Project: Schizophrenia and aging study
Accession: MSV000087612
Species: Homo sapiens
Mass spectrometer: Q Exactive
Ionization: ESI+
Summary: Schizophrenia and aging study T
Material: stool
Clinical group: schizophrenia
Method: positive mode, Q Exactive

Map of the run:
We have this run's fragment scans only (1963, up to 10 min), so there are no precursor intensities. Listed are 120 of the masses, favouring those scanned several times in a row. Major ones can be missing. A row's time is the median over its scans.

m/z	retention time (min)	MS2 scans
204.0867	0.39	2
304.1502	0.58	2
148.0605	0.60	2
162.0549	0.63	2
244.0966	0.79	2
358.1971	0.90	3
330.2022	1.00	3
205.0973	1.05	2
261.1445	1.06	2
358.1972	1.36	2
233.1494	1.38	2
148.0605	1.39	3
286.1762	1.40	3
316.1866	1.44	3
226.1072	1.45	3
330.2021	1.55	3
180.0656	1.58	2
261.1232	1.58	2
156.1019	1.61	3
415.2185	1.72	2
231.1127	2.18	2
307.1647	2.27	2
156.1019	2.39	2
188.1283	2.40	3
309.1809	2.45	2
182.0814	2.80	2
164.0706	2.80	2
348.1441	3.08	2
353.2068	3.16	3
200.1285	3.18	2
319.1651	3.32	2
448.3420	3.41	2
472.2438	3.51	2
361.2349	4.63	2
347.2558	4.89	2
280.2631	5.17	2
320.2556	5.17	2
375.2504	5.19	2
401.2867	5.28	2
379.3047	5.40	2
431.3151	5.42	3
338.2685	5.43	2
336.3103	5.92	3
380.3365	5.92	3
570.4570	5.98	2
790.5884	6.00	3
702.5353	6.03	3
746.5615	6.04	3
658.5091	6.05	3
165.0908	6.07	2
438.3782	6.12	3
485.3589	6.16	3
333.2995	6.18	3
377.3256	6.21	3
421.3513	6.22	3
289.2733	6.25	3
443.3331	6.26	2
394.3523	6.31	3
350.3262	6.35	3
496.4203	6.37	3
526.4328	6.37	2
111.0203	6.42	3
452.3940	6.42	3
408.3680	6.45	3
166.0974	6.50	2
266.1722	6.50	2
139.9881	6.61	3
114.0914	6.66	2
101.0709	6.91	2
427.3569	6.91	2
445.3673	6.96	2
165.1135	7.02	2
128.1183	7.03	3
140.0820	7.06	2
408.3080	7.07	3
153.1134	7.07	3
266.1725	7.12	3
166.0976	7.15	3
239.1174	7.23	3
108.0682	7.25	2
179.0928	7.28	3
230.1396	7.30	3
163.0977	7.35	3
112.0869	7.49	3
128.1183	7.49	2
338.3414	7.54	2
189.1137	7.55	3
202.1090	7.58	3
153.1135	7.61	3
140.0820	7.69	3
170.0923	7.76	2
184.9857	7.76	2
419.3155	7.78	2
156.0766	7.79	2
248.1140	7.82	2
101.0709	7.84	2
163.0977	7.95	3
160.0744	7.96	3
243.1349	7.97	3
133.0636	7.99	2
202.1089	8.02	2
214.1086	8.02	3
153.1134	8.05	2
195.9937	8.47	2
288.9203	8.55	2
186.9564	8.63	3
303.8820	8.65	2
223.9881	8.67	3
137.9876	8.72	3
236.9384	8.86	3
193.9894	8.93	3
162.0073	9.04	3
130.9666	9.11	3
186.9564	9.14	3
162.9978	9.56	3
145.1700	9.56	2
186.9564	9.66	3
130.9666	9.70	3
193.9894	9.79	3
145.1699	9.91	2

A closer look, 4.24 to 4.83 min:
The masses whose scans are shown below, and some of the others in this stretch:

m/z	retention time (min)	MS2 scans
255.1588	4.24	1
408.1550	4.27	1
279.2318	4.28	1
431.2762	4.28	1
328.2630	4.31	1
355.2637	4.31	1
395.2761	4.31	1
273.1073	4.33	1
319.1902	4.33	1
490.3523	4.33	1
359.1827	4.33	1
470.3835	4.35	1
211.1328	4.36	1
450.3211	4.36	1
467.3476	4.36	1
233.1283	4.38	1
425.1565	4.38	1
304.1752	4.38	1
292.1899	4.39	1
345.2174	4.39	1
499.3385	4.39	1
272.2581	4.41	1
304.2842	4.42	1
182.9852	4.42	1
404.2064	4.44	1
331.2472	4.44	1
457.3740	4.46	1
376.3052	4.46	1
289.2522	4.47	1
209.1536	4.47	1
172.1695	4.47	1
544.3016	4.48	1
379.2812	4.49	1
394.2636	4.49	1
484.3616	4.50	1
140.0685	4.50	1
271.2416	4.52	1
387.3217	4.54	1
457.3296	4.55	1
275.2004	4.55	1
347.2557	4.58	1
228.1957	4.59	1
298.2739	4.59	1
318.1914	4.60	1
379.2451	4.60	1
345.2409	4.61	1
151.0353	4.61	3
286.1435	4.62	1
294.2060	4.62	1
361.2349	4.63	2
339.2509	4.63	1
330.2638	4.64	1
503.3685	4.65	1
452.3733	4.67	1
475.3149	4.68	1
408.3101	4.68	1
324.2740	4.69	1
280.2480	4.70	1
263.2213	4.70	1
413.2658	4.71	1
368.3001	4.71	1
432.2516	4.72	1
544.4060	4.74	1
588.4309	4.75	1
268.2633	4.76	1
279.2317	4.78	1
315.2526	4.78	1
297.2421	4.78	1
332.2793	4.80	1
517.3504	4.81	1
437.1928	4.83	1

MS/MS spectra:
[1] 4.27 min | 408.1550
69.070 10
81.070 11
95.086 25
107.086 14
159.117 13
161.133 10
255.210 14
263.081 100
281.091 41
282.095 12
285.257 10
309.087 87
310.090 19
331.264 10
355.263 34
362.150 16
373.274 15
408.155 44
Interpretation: Ion C22H22N3O5+, likely [M+H]+ of C22H21N3O5; structure open.
Annotated peaks: 408.155 precursor; 362.150 C21H20N3O3+ loss of CH2O2; 309.087 C17H13N2O4+ loss of C5H9NO; 281.091 C16H13N2O3+; 263.081 C16H11N2O2+; 161.133 C12H17+; 159.117 C12H15+; 107.086 C8H11+; 95.086 C7H11+; 81.070 C6H9+; 69.070 C5H9+

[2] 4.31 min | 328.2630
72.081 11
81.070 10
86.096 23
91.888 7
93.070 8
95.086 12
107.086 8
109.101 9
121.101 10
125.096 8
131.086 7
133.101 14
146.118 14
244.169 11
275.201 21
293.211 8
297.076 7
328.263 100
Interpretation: Fragments with one fitting formula: 133.101 C10H13+, 131.086 C10H11+, 125.096 C8H13O+, 121.101 C9H13+, 109.101 C8H13+, 107.086 C8H11+, 95.086 C7H11+, 93.070 C7H9+, 86.096 C5H12N+, 81.070 C6H9+, 72.081 C4H10N+. Often a marker: 86.096 (leucine or isoleucine immonium); isomers are possible.

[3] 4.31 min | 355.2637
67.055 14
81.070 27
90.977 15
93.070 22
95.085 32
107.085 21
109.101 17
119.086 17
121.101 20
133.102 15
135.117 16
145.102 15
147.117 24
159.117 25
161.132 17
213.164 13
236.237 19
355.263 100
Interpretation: Composition C24H35O2+; not identified further.
Annotated peaks: 355.263 precursor; 213.164 C16H21+; 161.132 C12H17+; 159.117 C12H15+; 147.117 C11H15+; 145.102 C11H13+; 135.117 C10H15+; 133.102 C10H13+; 121.101 C9H13+; 119.086 C9H11+; 109.101 C8H13+; 107.085 C8H11+; 95.085 C7H11+; 93.070 C7H9+; 81.070 C6H9+; 67.055 C5H7+

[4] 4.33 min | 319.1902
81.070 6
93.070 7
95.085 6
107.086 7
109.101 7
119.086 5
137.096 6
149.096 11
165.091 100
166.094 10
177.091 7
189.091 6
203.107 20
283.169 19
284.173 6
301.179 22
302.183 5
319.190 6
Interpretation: Composition C19H27O4+; not identified further.
Annotated peaks: 319.190 precursor; 301.179 C19H25O3+ loss of H2O; 283.169 C19H23O2+ loss of 2 H2O; 203.107 C13H15O2+; 189.091 C12H13O2+; 177.091 C11H13O2+; 165.091 C10H13O2+; 149.096 C10H13O+; 137.096 C9H13O+; 119.086 C9H11+; 109.101 C8H13+; 107.086 C8H11+; 95.085 C7H11+; 93.070 C7H9+; 81.070 C6H9+

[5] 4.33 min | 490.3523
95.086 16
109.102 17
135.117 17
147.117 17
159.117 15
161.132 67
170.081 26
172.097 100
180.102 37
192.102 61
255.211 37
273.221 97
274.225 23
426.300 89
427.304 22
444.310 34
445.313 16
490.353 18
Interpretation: Ion C29H48NO5+, likely [M+H]+ of C29H47NO5; structure open. Class: Steroids and steroid derivatives.
Annotated peaks: 490.353 precursor; 444.310 C27H42NO4+ loss of C2H6O; 426.300 C27H40NO3+; 273.221 C19H29O+; 255.211 C19H27+; 192.102 C11H14NO2+; 180.102 C10H14NO2+; 172.097 C8H14NO3+; 170.081 C8H12NO3+; 161.132 C12H17+; 159.117 C12H15+; 147.117 C11H15+; 135.117 C10H15+; 109.102 C8H13+; 95.086 C7H11+

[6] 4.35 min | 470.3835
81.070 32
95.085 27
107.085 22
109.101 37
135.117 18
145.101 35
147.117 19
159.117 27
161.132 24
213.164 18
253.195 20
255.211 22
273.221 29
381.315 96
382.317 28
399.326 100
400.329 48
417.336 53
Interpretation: Ion C27H52NO5+, likely [M+NH4]+ of C27H48O5; structure open. Class: Steroids and steroid derivatives.
Candidates for C27H48O5 [M+NH4]+, with the chance of each: 14% 5beta-Bufol, CC(CCCC(C)(O)CO)C1CCC2C3C(O)CC4CC(O)CCC4(C)C3CC(O)C12C; 8% 5b-Cholestane-3a,7a,12a,24,25-pentol, CC(CCC(O)C(C)(C)O)C1CCC2C3C(O)CC4CC(O)CCC4(C)C3CC(O)C12C; 5% 5b-Cholestane-3a,7a,12a,23R,25-pentol, CC(CC(O)CC(C)(C)O)C1CCC2C3C(O)CC4CC(O)CCC4(C)C3CC(O)C12C; 4% 5beta-cholestane-3alpha,7alpha,12alpha,24,26-pentol, CC(CO)C(O)CCC(C)C1CCC2C3C(O)CC4CC(O)CCC4(C)C3CC(O)C12C; 69% none of these
Annotated peaks: 417.336 C27H45O3+ loss of 2 H2O + NH3; 399.326 C27H43O2+; 381.315 C27H41O+; 255.211 C19H27+; 253.195 C19H25+; 213.164 C16H21+; 161.132 C12H17+; 159.117 C12H15+; 147.117 C11H15+; 145.101 C11H13+; 135.117 C10H15+; 109.101 C8H13+; 107.085 C8H11+; 95.085 C7H11+; 81.070 C6H9+

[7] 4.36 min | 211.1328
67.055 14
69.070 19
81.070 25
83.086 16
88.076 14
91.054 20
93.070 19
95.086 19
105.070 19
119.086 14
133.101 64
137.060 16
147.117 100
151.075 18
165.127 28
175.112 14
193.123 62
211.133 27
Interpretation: Composition C12H19O3+; not identified further.
Annotated peaks: 211.133 precursor; 193.123 C12H17O2+ loss of H2O; 175.112 C12H15O+ loss of 2 H2O; 165.127 C11H17O+ loss of CH2O2; 151.075 C9H11O2+ loss of C3H8O; 147.117 C11H15+ loss of CH2O2 + H2O; 137.060 C8H9O2+ loss of C4H10O; 133.101 C10H13+ loss of C2H6O3; 119.086 C9H11+ loss of C3H8O3; 105.070 C8H9+; 95.086 C7H11+; 93.070 C7H9+; 91.054 C7H7+; 83.086 C6H11+; 81.070 C6H9+; 69.070 C5H9+; 67.055 C5H7+

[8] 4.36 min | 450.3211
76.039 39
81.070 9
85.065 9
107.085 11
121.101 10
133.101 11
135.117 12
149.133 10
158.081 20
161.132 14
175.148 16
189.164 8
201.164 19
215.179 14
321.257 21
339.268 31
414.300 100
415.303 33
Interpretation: [M+H]+, C26H43NO5, CC(CCC(=O)NCC(=O)O)C1CCC2C3C(O)CC4CC(O)CCC4(C)C3CCC12C, Glycoursodeoxycholic acid [level 2] The isomer glycodeoxycholic acid (CC(CCC(=O)NCC(=O)O)C1CCC2C3CCC4CC(O)CCC4(C)C3CC(O)C12C) fits about as well.
Annotated peaks: 414.300 C26H40NO3+ loss of 2 H2O; 339.268 C24H35O+; 321.257 C24H33+; 215.179 C16H23+; 201.164 C15H21+; 189.164 C14H21+; 175.148 C13H19+; 161.132 C12H17+; 158.081 C7H12NO3+; 149.133 C11H17+; 135.117 C10H15+; 133.101 C10H13+; 121.101 C9H13+; 107.085 C8H11+; 85.065 C5H9O+; 81.070 C6H9+; 76.039 C2H6NO2+

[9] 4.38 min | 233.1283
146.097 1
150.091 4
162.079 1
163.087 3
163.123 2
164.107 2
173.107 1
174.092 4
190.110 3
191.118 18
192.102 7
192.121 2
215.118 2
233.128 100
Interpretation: Composition C13H17N2O2+; not identified further.
Annotated peaks: 233.128 precursor; 215.118 C13H15N2O+ loss of H2O; 192.102 C11H14NO2+ loss of C2H3N; 191.118 C11H15N2O+ loss of C2H2O; 190.110 C11H14N2O+•; 174.092 C11H12NO+ loss of C2H5NO; 173.107 C11H13N2+ loss of C2H4O2; 164.107 C10H14NO+ loss of C3H3NO; 163.123 C10H15N2+ loss of C3H2O2; 163.087 C9H11N2O+ loss of C4H6O; 150.091 C9H12NO+ loss of C4H5NO; 146.097 C10H12N+ loss of C3H5NO2

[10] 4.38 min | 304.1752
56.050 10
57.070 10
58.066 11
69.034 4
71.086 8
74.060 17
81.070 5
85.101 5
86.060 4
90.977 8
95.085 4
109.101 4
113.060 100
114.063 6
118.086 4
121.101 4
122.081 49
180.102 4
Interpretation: Composition C14H26NO6+; not identified further.
Annotated peaks: 121.101 C9H13+; 113.060 C6H9O2+; 109.101 C8H13+; 95.085 C7H11+; 85.101 C6H13+; 81.070 C6H9+; 71.086 C5H11+; 57.070 C4H9+

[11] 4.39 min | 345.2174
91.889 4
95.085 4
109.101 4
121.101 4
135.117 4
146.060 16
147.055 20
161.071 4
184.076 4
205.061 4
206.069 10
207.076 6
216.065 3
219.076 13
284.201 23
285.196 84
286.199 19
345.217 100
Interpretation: Ion C20H29N2O3+, likely [M+H]+ of C20H28N2O3; structure open.
Annotated peaks: 345.217 precursor; 285.196 C18H25N2O+ loss of C2H4O2; 284.201 C19H26NO+ loss of CH3NO2; 219.076 C11H11N2O3+; 216.065 C12H10NO3+; 207.076 C10H11N2O3+; 206.069 C10H10N2O3+•; 205.061 C10H9N2O3+; 184.076 C12H10NO+; 161.071 C9H9N2O+; 147.055 C8H7N2O+; 146.060 C9H8NO+; 135.117 C10H15+; 121.101 C9H13+; 109.101 C8H13+; 95.085 C7H11+

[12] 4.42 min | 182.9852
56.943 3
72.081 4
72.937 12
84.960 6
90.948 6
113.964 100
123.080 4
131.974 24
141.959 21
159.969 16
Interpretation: Reads as inorganic or metal-containing ion.

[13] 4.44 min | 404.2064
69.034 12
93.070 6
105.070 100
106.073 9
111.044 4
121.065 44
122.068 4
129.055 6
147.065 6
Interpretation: Ion C22H30NO6+, likely [M+NH4]+ of C22H26O6; structure open.
Candidates for C22H26O6 [M+NH4]+, with the chance of each: 47% Cc1ccc(C2OC3COC(c4ccc(C)cc4)OC3C(C(O)CO)O2)cc1; 9% Cc1ccc(C2OCC(C(O)C(O)C3COC(c4ccc(C)cc4)O3)O2)cc1; 4% Cc1ccccc1C1OC2COC(c3ccccc3C)OC2C(C(O)CO)O1; 3% Cc1ccc(C2OCC(C3OC(c4ccc(C)cc4)OC3C(O)CO)O2)cc1; 37% none of these
Annotated peaks: 147.065 C6H11O4+; 129.055 C6H9O3+; 121.065 C8H9O+; 105.070 C8H9+; 93.070 C7H9+; 69.034 C4H5O+

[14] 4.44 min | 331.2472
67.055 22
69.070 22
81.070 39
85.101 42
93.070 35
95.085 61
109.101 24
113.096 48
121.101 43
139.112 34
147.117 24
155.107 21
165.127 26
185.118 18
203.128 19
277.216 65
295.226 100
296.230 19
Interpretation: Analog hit: FA 18:1;O2 | [M+H]+ | delta +15.9949 | +O. (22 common, 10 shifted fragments) So [M+H]+ of C18H34O5. The scaffold is a hypothesis.
Annotated peaks: 295.226 C18H31O3+ loss of 2 H2O; 277.216 C18H29O2+ loss of 3 H2O; 203.128 C10H19O4+; 165.127 C11H17O+; 147.117 C11H15+; 139.112 C9H15O+; 121.101 C9H13+; 113.096 C7H13O+; 109.101 C8H13+; 95.085 C7H11+; 93.070 C7H9+; 85.101 C6H13+; 81.070 C6H9+; 69.070 C5H9+; 67.055 C5H7+

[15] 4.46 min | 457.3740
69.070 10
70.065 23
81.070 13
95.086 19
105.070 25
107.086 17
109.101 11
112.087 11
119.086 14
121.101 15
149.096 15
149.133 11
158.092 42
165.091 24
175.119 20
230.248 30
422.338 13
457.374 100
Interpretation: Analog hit: FA 18:1 amide of arginine | [M+H]+ | delta +18.0106 | +H2O. (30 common, 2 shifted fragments) Ion formula C24H49N4O4+. Treat the relationship as a lead only.
Annotated peaks: 457.374 precursor; 175.119 C6H15N4O2+; 165.091 C10H13O2+; 158.092 C6H12N3O2+; 149.133 C11H17+; 149.096 C10H13O+; 121.101 C9H13+; 119.086 C9H11+; 112.087 C5H10N3+; 109.101 C8H13+; 107.086 C8H11+; 105.070 C8H9+; 95.086 C7H11+; 81.070 C6H9+; 70.065 C4H8N+; 69.070 C5H9+

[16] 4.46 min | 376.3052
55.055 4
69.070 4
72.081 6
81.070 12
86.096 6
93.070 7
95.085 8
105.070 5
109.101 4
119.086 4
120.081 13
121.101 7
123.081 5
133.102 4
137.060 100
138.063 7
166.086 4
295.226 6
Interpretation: Ion C20H42NO5+, likely [M+NH4]+ of C20H38O5; structure open. A better scan would help confirm this.
Annotated peaks: 295.226 C18H31O3+; 137.060 C8H9O2+; 123.081 C8H11O+; 121.101 C9H13+; 109.101 C8H13+; 105.070 C8H9+; 95.085 C7H11+; 93.070 C7H9+; 81.070 C6H9+; 69.070 C5H9+; 55.055 C4H7+

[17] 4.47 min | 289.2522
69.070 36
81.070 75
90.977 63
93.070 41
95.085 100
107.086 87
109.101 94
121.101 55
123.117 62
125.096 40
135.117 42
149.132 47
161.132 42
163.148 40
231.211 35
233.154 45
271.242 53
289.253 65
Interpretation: Losses from the precursor: H2O to 271.242. Fragments with one fitting formula: 163.148 C12H19+, 161.132 C12H17+, 149.132 C11H17+, 135.117 C10H15+, 125.096 C8H13O+, 123.117 C9H15+, 121.101 C9H13+, 109.101 C8H13+, 107.086 C8H11+, 95.085 C7H11+, 93.070 C7H9+, 81.070 C6H9+, 69.070 C5H9+.

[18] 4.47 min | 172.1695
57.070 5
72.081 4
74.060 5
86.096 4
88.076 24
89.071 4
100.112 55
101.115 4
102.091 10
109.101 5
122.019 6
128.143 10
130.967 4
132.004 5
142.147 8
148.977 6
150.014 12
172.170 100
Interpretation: Ion C10H22NO+, likely [M+H]+ of C10H21NO; structure open.
Candidates for C10H21NO [M+H]+, with the chance of each: 8% N,N-Dimethyloctanamide, CCCCCCCC(=O)N(C)C; 5% N-pentylpentanamide, CCCCCNC(=O)CCCC; 5% Decanamide, CCCCCCCCCC(N)=O; 82% none of these
Annotated peaks: 172.170 precursor; 128.143 C8H18N+ loss of C2H4O; 109.101 C8H13+; 102.091 C5H12NO+ loss of C5H10; 100.112 C6H14N+ loss of C4H8O; 88.076 C4H10NO+ loss of C6H12; 86.096 C5H12N+ loss of C5H10O; 74.060 C3H8NO+ loss of C7H14; 72.081 C4H10N+; 57.070 C4H9+

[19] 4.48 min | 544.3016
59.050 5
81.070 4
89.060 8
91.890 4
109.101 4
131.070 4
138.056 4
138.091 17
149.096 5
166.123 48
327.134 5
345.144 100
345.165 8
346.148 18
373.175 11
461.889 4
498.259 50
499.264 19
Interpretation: Formula candidates: C29H42N3O7+ 0.35. Losses from the precursor: C2H6O to 498.259. Fragments with one fitting formula: 166.123 C10H16NO+, 138.091 C8H12NO+, 89.060 C4H9O2+.

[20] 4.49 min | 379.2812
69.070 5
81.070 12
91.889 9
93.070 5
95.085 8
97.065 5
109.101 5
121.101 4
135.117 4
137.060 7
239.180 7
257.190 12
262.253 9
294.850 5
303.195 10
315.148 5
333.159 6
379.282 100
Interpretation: Fragments with one fitting formula: 137.060 C8H9O2+, 135.117 C10H15+, 121.101 C9H13+, 109.101 C8H13+, 97.065 C6H9O+, 95.085 C7H11+, 93.070 C7H9+, 81.070 C6H9+, 69.070 C5H9+.

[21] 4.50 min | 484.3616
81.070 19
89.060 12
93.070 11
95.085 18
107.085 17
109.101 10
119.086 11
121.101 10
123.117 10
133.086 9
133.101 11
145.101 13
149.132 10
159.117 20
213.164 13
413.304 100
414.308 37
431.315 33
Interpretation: Ion C27H50NO6+, likely [M+NH4]+ of C27H46O6; structure open.
Candidates for C27H46O6 [M+NH4]+, with the chance of each: 13% CC(CCC(O)C(C)C(=O)O)C1CCC2C3C(O)CC4CC(O)CCC4(C)C3CC(O)C12C; 11% CC(CCCC(C)(O)C(=O)O)C1CCC2C3C(O)CC4CC(O)CCC4(C)C3CC(O)C12C; 3% CC(CCC(O)C(C)C(=O)O)C1C(O)CC2C3C(O)CC4CC(O)CCC4(C)C3CCC21C; 73% none of these
Annotated peaks: 431.315 C27H43O4+ loss of 2 H2O + NH3; 413.304 C27H41O3+; 213.164 C16H21+; 159.117 C12H15+; 149.132 C11H17+; 145.101 C11H13+; 133.101 C10H13+; 123.117 C9H15+; 121.101 C9H13+; 119.086 C9H11+; 109.101 C8H13+; 107.085 C8H11+; 95.085 C7H11+; 93.070 C7H9+; 81.070 C6H9+

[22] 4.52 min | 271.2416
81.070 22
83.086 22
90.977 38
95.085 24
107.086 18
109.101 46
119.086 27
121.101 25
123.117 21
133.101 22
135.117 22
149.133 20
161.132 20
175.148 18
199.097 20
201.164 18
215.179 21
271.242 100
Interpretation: Composition C20H31+; not identified further.
Annotated peaks: 271.242 precursor; 215.179 C16H23+ loss of C4H8; 201.164 C15H21+ loss of C5H10; 175.148 C13H19+ loss of C7H12; 161.132 C12H17+; 149.133 C11H17+; 135.117 C10H15+; 133.101 C10H13+; 123.117 C9H15+; 121.101 C9H13+; 119.086 C9H11+; 109.101 C8H13+; 107.086 C8H11+; 95.085 C7H11+; 83.086 C6H11+; 81.070 C6H9+

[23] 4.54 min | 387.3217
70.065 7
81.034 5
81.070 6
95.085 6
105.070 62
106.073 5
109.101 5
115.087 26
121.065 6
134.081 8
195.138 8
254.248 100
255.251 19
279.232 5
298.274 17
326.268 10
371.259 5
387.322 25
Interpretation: Tentative composition C21H43N2O4+.
Annotated peaks: 387.322 precursor; 326.268 C19H36NO3+ loss of C2H7NO; 298.274 C18H36NO2+ loss of C3H7NO2; 279.232 C18H31O2+; 254.248 C16H32NO+; 195.138 C12H19O2+; 134.081 C5H12NO3+; 121.065 C8H9O+; 115.087 C5H11N2O+; 109.101 C8H13+; 105.070 C8H9+; 95.085 C7H11+; 81.070 C6H9+; 81.034 C5H5O+; 70.065 C4H8N+

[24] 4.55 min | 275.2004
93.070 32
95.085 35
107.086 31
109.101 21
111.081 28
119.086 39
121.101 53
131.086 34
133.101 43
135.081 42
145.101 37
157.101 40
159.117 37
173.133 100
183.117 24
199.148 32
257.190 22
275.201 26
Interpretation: Composition C18H27O2+; not identified further.
Annotated peaks: 275.201 precursor; 257.190 C18H25O+ loss of H2O; 199.148 C15H19+ loss of C3H8O2; 173.133 C13H17+; 159.117 C12H15+; 157.101 C12H13+; 145.101 C11H13+; 135.081 C9H11O+; 133.101 C10H13+; 131.086 C10H11+; 121.101 C9H13+; 119.086 C9H11+; 111.081 C7H11O+; 109.101 C8H13+; 107.086 C8H11+; 95.085 C7H11+; 93.070 C7H9+

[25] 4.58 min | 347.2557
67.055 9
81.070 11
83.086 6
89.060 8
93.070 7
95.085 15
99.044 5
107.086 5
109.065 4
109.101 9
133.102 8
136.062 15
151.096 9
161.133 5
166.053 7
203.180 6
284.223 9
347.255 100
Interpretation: Tentative composition C20H36NaO3+. This ion alone may not settle the call.
Annotated peaks: 347.255 precursor; 203.180 C15H23+; 161.133 C12H17+; 133.102 C10H13+; 109.101 C8H13+; 109.065 C7H9O+; 107.086 C8H11+; 99.044 C5H7O2+; 95.085 C7H11+; 93.070 C7H9+; 83.086 C6H11+; 81.070 C6H9+; 67.055 C5H7+

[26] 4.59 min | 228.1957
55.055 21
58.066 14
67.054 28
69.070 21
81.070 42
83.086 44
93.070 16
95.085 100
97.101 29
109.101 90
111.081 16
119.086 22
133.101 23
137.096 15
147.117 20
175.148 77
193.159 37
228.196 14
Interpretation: Composition C13H26NO2+; not identified further.
Annotated peaks: 228.196 precursor; 193.159 C13H21O+ loss of H2O + NH3; 175.148 C13H19+ loss of 2 H2O + NH3; 147.117 C11H15+; 133.101 C10H13+; 119.086 C9H11+; 111.081 C7H11O+; 109.101 C8H13+; 97.101 C7H13+; 95.085 C7H11+; 93.070 C7H9+; 83.086 C6H11+; 81.070 C6H9+; 69.070 C5H9+; 67.054 C5H7+; 58.066 C3H8N+; 55.055 C4H7+

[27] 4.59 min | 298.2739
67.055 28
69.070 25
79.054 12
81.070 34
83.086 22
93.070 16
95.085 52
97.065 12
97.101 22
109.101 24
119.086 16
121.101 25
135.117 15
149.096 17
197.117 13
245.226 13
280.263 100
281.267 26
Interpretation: Composition C18H36NO2+; not identified further.
Annotated peaks: 280.263 C18H34NO+ loss of H2O; 245.226 C18H29+ loss of 2 H2O + NH3; 149.096 C10H13O+; 135.117 C10H15+; 121.101 C9H13+; 119.086 C9H11+; 109.101 C8H13+; 97.101 C7H13+; 97.065 C6H9O+; 95.085 C7H11+; 93.070 C7H9+; 83.086 C6H11+; 81.070 C6H9+; 79.054 C6H7+; 69.070 C5H9+; 67.055 C5H7+

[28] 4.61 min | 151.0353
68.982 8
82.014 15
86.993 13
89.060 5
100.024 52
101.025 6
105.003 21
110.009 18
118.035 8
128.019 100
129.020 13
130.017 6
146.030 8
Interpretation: Reads as magnesium adduct ion (MgC5H7N2O2+).

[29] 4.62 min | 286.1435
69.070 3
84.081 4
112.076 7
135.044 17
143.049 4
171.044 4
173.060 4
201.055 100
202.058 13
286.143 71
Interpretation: [M+H]+, C17H19NO3, O=C(C=CC=Cc1ccc2c(c1)OCO2)N1CCCCC1, Piperine [level 2] No standard was run, so an isomer is possible.
Annotated peaks: 286.143 precursor; 201.055 C12H9O3+ loss of C5H11N; 173.060 C11H9O2+; 171.044 C11H7O2+; 143.049 C10H7O+; 135.044 C8H7O2+; 112.076 C6H10NO+; 84.081 C5H10N+ tetrahydropyridinium (piperidine type)

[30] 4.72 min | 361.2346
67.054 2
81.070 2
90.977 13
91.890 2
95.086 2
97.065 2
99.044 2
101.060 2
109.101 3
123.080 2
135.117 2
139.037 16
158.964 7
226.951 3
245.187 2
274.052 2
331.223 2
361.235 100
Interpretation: Ion C20H34NaO4+, likely [M+Na]+ of C20H34O4; structure open.
Annotated peaks: 361.235 precursor; 331.223 C19H32NaO3+ loss of CH2O; 245.187 C15H26NaO+; 139.037 C5H8NaO3+; 135.117 C10H15+; 123.080 C8H11O+; 109.101 C8H13+; 101.060 C5H9O2+; 99.044 C5H7O2+; 97.065 C6H9O+; 95.086 C7H11+; 81.070 C6H9+; 67.054 C5H7+

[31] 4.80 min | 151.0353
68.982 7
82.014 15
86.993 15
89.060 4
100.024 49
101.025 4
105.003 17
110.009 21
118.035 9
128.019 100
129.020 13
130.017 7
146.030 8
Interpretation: Reads as magnesium adduct ion (MgC5H7N2O2+).

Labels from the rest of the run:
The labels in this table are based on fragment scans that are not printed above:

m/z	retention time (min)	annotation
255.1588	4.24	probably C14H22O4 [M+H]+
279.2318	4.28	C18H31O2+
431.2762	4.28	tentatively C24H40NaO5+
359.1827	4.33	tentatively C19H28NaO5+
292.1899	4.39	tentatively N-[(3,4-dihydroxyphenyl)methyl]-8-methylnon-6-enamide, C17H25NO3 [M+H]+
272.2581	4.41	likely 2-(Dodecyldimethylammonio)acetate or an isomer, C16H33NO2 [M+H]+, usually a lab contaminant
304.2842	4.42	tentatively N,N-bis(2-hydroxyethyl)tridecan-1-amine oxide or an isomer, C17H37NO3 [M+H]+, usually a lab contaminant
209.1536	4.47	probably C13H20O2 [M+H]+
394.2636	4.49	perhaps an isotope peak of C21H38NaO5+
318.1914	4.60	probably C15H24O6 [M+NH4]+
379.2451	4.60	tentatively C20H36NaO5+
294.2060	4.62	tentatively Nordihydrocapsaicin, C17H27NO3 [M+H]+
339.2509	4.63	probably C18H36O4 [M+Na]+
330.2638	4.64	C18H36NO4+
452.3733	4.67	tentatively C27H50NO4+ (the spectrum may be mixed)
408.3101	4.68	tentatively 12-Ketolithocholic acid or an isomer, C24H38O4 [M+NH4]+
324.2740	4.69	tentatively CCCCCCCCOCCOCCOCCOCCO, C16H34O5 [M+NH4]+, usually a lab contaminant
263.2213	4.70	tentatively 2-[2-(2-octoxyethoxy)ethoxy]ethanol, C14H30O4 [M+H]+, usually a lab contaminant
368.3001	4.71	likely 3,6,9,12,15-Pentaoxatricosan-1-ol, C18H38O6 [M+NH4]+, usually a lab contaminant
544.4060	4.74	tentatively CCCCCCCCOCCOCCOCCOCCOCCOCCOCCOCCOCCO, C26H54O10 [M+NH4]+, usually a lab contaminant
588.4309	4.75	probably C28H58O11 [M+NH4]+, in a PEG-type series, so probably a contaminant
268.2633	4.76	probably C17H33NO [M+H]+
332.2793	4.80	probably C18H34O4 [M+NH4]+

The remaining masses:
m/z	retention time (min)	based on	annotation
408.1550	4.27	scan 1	probably C22H21N3O5 [M+H]+
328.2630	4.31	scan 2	unknown
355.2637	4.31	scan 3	C24H35O2+
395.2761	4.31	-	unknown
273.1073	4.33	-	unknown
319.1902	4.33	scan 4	C19H27O4+
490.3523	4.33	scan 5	probably C29H47NO5 [M+H]+
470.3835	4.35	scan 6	probably C27H48O5 [M+NH4]+
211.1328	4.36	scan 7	C12H19O3+
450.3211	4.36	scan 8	putatively Glycoursodeoxycholic acid or an isomer, C26H43NO5 [M+H]+
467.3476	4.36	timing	probably [M+NH4]+ of the molecule that gives 450.3211 (putatively Glycoursodeoxycholic acid or an isomer)
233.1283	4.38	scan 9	C13H17N2O2+
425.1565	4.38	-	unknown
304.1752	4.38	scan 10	C14H26NO6+
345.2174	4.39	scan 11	probably C20H28N2O3 [M+H]+
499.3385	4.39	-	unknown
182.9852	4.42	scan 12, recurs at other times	probably an inorganic or metal-containing ion (perhaps background, or a peak's tail)
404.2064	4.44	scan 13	probably C22H26O6 [M+NH4]+
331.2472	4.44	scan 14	probably C18H34O5 [M+H]+
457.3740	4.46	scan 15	C24H49N4O4+
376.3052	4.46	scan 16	probably C20H38O5 [M+NH4]+
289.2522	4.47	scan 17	unknown
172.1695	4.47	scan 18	probably C10H21NO [M+H]+
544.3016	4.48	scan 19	unknown
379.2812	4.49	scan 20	unknown
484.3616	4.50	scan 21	probably C27H46O6 [M+NH4]+
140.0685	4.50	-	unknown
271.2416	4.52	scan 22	C20H31+
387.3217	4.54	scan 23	tentatively C21H43N2O4+
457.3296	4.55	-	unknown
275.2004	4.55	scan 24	C18H27O2+
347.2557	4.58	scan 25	tentatively C20H36NaO3+
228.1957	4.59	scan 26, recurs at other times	C13H26NO2+ (perhaps background, or a peak's tail)
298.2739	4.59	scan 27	C18H36NO2+
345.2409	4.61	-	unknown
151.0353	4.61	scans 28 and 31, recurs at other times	probably a magnesium adduct ion (perhaps background, or a peak's tail)
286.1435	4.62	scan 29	putatively Piperine, C17H19NO3 [M+H]+
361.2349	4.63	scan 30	probably C20H34O4 [M+Na]+
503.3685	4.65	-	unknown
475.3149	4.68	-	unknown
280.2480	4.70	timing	probably [M+NH4]+ of the molecule that gives 263.2213 (tentatively 2-[2-(2-octoxyethoxy)ethoxy]ethanol), usually a lab contaminant
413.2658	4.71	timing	probably [M+Na]+ of the molecule that gives 408.3101 (tentatively 12-Ketolithocholic acid or an isomer)
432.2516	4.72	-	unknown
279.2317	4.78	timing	probably [M+H-2H2O]+ of the molecule that gives 332.2793 (C18H34O4)
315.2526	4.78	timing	probably [M+H]+ of the molecule that gives 332.2793 (C18H34O4)
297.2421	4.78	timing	probably [M+H-H2O]+ of the molecule that gives 332.2793 (C18H34O4)
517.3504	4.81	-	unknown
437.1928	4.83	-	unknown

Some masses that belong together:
- At 4.36 min, 2 masses probably come from one molecule, putatively Glycoursodeoxycholic acid or an isomer (C26H43NO5): 450.3211 [M+H]+ and 467.3476 [M+NH4]+.
- At 4.68 min, 2 masses probably come from one molecule, tentatively 12-Ketolithocholic acid or an isomer (C24H38O4): 408.3101 [M+NH4]+ and 413.2658 [M+Na]+.
- At 4.70 min, 2 masses probably come from one molecule, tentatively 2-[2-(2-octoxyethoxy)ethoxy]ethanol (C14H30O4), usually a lab contaminant: 263.2213 [M+H]+ and 280.2480 [M+NH4]+.
- At 4.80 min, 4 masses probably come from one molecule, C18H34O4: 332.2793 [M+NH4]+, 315.2526 [M+H]+, 297.2421 [M+H-H2O]+ and 279.2317 [M+H-2H2O]+.